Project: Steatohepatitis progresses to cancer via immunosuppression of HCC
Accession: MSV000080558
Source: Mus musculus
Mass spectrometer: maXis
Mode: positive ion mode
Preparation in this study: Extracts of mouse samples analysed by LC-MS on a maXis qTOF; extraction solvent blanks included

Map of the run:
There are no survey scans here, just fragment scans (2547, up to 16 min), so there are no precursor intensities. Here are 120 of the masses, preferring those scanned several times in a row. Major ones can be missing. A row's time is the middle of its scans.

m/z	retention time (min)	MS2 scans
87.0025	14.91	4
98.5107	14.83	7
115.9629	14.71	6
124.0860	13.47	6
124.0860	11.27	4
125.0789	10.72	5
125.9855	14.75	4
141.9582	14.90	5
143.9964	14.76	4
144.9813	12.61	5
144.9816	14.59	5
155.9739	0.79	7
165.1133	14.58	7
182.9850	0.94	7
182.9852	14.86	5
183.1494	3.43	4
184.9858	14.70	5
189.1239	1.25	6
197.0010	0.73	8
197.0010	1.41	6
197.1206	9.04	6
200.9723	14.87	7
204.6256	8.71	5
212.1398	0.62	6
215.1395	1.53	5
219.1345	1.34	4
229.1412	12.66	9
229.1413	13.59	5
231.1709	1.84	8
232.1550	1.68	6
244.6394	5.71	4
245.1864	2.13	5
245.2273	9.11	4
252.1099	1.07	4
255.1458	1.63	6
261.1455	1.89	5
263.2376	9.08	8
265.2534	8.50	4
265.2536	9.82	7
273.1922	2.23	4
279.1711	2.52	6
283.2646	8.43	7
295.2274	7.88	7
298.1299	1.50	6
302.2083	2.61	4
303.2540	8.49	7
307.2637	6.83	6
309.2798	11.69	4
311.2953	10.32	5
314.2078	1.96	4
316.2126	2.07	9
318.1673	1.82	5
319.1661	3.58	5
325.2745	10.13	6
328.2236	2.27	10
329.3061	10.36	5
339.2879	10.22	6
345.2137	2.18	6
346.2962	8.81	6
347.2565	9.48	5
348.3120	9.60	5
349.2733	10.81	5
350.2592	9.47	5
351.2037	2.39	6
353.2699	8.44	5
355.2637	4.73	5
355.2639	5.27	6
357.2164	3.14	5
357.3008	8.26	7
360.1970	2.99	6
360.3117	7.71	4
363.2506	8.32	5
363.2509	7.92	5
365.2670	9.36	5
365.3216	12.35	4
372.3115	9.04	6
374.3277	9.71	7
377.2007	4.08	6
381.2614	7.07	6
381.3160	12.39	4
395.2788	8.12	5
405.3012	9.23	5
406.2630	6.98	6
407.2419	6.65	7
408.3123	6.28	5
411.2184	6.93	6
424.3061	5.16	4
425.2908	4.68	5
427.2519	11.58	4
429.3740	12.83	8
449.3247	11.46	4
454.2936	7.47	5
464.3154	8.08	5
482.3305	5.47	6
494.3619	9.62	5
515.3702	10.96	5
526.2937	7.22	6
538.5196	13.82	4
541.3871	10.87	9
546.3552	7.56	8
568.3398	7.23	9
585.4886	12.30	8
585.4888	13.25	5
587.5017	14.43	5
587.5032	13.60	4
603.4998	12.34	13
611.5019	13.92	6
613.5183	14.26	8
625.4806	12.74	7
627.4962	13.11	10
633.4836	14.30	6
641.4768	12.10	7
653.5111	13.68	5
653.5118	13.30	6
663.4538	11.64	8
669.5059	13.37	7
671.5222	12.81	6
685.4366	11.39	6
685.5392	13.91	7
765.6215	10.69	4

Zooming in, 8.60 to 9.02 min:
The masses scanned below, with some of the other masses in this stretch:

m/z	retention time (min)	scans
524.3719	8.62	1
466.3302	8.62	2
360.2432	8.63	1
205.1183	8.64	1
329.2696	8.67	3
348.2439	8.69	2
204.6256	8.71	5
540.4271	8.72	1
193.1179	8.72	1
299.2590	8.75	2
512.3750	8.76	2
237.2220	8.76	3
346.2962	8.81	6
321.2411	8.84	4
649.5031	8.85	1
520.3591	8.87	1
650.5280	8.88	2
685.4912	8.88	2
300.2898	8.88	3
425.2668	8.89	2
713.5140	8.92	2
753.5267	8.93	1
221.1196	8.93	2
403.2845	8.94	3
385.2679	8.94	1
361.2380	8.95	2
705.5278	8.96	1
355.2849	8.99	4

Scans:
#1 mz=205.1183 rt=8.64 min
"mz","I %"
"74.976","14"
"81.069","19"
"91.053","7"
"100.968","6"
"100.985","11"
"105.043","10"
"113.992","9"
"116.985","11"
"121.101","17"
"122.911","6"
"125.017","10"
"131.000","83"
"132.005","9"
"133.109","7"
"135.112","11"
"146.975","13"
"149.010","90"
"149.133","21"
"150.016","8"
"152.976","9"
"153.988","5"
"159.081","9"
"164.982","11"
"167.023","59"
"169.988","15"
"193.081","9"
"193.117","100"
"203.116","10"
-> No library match. No formula scored well. Fragments with one fitting formula: 149.133 C11H17+, 135.112 C5H15N2O2+, 121.101 C9H13+, 81.069 C6H9+.

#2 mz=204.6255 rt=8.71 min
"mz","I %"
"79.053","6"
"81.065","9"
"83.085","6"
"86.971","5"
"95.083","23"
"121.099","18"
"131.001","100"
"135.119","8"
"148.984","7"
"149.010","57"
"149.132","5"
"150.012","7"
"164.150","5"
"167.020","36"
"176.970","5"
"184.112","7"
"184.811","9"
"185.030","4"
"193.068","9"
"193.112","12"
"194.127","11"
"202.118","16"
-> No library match. No formula scored well.

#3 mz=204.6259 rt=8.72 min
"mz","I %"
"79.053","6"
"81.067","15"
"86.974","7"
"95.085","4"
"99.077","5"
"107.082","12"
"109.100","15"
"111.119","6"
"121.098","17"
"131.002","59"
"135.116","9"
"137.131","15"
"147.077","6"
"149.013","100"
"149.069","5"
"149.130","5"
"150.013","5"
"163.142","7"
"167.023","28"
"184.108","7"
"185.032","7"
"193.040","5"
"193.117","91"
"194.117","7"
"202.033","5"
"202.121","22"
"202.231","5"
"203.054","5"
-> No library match. No formula scored well.

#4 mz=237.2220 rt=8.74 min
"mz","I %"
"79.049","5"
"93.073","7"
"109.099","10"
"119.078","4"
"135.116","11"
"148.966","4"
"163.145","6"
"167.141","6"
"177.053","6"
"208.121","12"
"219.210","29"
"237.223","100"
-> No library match. No formula scored well. Losses from the precursor: H2O to 219.210. Fragments with one fitting formula: 135.116 C10H15+.

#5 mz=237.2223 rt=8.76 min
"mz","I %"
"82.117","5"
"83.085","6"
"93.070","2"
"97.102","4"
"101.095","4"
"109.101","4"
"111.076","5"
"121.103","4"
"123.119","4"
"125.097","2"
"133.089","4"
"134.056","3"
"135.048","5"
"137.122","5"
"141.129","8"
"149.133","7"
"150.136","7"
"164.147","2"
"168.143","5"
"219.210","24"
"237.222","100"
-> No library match. No formula scored well. Losses from the precursor: H2O to 219.210. Fragments with one fitting formula: 109.101 C8H13+, 97.102 C7H13+, 93.070 C7H9+, 83.085 C6H11+.

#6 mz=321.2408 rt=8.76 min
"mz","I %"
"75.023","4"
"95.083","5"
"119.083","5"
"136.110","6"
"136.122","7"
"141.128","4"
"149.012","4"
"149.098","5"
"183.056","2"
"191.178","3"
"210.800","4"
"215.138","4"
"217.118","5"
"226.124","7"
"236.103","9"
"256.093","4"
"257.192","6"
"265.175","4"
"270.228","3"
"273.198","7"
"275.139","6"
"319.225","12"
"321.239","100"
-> Tentative composition C20H33O3+. This scan alone may not settle the call.

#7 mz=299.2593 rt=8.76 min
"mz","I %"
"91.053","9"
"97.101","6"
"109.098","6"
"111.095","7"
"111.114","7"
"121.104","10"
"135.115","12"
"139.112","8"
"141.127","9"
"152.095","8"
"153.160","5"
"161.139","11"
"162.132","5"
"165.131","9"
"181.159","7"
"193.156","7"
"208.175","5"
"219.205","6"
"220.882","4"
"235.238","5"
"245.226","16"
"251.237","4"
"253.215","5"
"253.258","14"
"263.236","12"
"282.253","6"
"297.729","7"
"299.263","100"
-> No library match. No formula scored well. Losses from the precursor: 2 H2O to 263.236, C2H6O to 253.215, 3 H2O to 245.226. Fragments with one fitting formula: 139.112 C9H15O+, 97.101 C7H13+, 91.053 C7H7+. Commonly read as 91.053 (benzyl or tropylium), though other structures fit.

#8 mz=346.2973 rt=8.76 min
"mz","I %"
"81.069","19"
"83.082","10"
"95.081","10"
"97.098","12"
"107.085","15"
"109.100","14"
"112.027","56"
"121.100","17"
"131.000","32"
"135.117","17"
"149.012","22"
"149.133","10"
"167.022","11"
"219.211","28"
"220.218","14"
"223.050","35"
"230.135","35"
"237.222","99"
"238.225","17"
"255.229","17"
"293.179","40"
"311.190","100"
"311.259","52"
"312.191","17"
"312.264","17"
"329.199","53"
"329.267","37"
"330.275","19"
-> The ion is C19H40NO4+. Some main peaks are unassigned, so the spectrum may be mixed.

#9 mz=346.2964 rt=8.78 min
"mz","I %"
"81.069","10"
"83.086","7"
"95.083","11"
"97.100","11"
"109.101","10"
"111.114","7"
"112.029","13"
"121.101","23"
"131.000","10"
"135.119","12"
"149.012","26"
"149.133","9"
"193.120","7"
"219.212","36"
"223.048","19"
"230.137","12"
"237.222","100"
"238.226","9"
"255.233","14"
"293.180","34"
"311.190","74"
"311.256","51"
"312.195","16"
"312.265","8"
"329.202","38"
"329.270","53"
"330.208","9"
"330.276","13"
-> Tentative composition C19H40NO4+. This ion alone may not settle the call.

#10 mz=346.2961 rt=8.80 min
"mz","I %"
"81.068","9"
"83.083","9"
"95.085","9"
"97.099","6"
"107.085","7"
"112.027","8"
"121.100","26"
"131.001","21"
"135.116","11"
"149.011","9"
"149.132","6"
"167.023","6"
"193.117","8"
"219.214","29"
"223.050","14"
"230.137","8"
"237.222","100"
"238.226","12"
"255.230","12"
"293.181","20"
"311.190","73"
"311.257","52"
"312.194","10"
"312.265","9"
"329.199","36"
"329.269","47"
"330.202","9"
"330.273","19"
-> The ion is C19H40NO4+.

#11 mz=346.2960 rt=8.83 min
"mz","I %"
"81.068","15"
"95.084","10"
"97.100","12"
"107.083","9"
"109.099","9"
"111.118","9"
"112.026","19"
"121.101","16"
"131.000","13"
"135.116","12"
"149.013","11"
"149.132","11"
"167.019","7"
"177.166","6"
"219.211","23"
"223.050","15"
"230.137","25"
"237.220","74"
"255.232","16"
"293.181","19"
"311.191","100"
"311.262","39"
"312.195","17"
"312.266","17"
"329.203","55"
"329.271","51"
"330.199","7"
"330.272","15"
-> The ion is C19H40NO4+. Some main peaks are unassigned, so the spectrum may be mixed.

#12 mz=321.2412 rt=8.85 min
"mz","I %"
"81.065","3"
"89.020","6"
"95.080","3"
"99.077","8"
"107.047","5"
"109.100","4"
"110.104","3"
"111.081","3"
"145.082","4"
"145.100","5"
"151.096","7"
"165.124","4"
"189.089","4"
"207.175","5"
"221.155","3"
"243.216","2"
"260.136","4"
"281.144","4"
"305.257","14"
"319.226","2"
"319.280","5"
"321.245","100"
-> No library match. No formula scored well. Fragments with one fitting formula: 145.100 C11H13+, 111.081 C7H11O+, 109.100 C8H13+.

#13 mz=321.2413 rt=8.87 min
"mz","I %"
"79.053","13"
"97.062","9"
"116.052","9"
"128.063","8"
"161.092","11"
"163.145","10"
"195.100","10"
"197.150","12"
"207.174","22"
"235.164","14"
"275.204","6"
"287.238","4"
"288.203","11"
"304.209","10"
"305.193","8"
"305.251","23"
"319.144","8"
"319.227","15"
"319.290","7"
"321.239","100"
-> Tentative composition C20H33O3+. This scan alone may not settle the call.

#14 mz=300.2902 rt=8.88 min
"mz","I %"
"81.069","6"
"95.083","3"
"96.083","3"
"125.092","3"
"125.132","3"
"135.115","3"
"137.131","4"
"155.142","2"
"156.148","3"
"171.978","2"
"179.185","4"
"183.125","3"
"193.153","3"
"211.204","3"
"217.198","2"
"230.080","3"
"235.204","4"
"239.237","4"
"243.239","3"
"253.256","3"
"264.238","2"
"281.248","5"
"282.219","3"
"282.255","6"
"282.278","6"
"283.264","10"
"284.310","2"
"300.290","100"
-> Ion C18H38NO2+, likely [M+H]+ of C18H37NO2; structure open.

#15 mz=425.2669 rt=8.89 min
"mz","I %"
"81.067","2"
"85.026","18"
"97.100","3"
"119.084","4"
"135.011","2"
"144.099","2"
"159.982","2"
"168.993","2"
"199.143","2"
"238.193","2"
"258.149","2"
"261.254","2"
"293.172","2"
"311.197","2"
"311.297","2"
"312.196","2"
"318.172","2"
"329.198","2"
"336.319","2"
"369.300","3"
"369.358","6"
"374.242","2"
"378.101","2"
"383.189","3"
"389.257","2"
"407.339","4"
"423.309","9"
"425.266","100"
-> Tentative composition C25H38NaO4+. This ion alone may not settle the call.
Annotated peaks: 85.026 C2H6NaO2+ | 97.100 C7H13+ | 119.084 C9H11+ | 311.197 C19H28NaO2+ loss of C6H10O2 | 425.266 C25H38NaO4+ (precursor)

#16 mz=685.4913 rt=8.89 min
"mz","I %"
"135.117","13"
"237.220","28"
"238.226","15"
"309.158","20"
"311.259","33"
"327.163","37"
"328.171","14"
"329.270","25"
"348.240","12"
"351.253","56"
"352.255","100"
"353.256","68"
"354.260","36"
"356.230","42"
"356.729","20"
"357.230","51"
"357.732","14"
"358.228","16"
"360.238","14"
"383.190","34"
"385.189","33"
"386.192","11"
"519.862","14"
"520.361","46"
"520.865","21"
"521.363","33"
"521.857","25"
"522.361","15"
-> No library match. No formula scored well. Fragments with one fitting formula: 135.117 C10H15+.

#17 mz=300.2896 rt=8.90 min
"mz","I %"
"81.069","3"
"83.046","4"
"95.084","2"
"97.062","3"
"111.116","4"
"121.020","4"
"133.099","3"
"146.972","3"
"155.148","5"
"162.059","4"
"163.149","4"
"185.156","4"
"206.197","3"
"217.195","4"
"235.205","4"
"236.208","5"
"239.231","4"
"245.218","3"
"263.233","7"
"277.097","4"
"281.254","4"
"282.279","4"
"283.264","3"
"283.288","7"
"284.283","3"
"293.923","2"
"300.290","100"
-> The ion is C18H38NO2+.

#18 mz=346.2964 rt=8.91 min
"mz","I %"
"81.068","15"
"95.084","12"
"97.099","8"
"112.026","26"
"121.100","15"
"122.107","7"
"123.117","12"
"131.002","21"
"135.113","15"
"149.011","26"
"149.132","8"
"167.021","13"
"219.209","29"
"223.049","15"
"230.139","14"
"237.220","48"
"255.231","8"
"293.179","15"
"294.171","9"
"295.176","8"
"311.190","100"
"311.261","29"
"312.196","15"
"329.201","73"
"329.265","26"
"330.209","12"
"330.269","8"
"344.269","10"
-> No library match. No formula scored well. Fragments with one fitting formula: 123.117 C9H15+, 121.100 C9H13+.

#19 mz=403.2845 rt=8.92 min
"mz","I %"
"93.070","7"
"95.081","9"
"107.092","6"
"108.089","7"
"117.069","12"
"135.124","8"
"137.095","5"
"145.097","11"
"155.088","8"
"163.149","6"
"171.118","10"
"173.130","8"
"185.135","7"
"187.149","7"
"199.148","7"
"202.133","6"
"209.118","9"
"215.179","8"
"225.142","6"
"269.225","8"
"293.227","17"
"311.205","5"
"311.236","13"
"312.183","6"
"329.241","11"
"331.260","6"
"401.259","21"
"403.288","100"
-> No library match. No formula scored well. Fragments with one fitting formula: 117.069 C9H9+, 93.070 C7H9+.

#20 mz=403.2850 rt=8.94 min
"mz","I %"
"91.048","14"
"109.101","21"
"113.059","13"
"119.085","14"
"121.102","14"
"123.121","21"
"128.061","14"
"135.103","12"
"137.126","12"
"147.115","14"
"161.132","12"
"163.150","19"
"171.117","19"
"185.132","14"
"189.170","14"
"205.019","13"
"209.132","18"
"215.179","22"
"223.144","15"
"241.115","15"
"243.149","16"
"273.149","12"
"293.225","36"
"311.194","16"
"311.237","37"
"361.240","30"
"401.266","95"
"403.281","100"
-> Tentative composition C25H39O4+.

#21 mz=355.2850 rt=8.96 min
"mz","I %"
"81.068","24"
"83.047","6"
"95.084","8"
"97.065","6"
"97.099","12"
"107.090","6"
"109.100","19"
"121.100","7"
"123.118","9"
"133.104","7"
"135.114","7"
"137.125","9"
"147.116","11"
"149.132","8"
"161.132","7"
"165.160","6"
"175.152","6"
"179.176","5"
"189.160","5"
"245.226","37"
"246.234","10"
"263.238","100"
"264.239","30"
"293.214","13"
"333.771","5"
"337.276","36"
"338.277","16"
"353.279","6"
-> The ion is C21H39O4+. This scan alone may not settle the call.

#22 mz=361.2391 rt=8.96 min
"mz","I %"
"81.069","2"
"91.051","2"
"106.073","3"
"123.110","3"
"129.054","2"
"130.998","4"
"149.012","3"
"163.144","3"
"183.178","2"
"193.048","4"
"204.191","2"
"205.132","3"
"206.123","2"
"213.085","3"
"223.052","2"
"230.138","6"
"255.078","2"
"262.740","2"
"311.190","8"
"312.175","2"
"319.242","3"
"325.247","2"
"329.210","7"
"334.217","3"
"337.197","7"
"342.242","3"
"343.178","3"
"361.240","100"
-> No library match. No formula scored well. Losses from the precursor: CH4O to 329.210. Fragments with one fitting formula: 129.054 C6H9O3+.

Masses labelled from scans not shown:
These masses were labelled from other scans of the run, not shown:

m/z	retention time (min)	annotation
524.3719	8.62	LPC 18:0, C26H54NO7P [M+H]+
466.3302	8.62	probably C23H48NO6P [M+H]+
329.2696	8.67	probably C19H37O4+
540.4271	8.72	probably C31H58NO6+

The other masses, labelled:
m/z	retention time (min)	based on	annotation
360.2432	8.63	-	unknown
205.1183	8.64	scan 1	unknown
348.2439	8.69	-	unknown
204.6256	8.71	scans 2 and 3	unknown
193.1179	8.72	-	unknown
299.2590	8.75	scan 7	unknown
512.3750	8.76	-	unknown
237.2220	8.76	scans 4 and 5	unknown
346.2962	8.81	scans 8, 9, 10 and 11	probably C19H40NO4+ (the spectrum may be mixed)
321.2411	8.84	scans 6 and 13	tentatively C20H33O3+
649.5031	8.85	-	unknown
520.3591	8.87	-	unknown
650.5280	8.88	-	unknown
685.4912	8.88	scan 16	unknown
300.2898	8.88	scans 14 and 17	probably C18H37NO2 [M+H]+
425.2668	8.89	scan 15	tentatively C25H38NaO4+
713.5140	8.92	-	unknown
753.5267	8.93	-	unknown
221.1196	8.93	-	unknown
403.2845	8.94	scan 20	tentatively C25H39O4+
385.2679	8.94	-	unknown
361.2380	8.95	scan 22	unknown
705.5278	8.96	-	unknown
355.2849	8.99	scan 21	probably C21H39O4+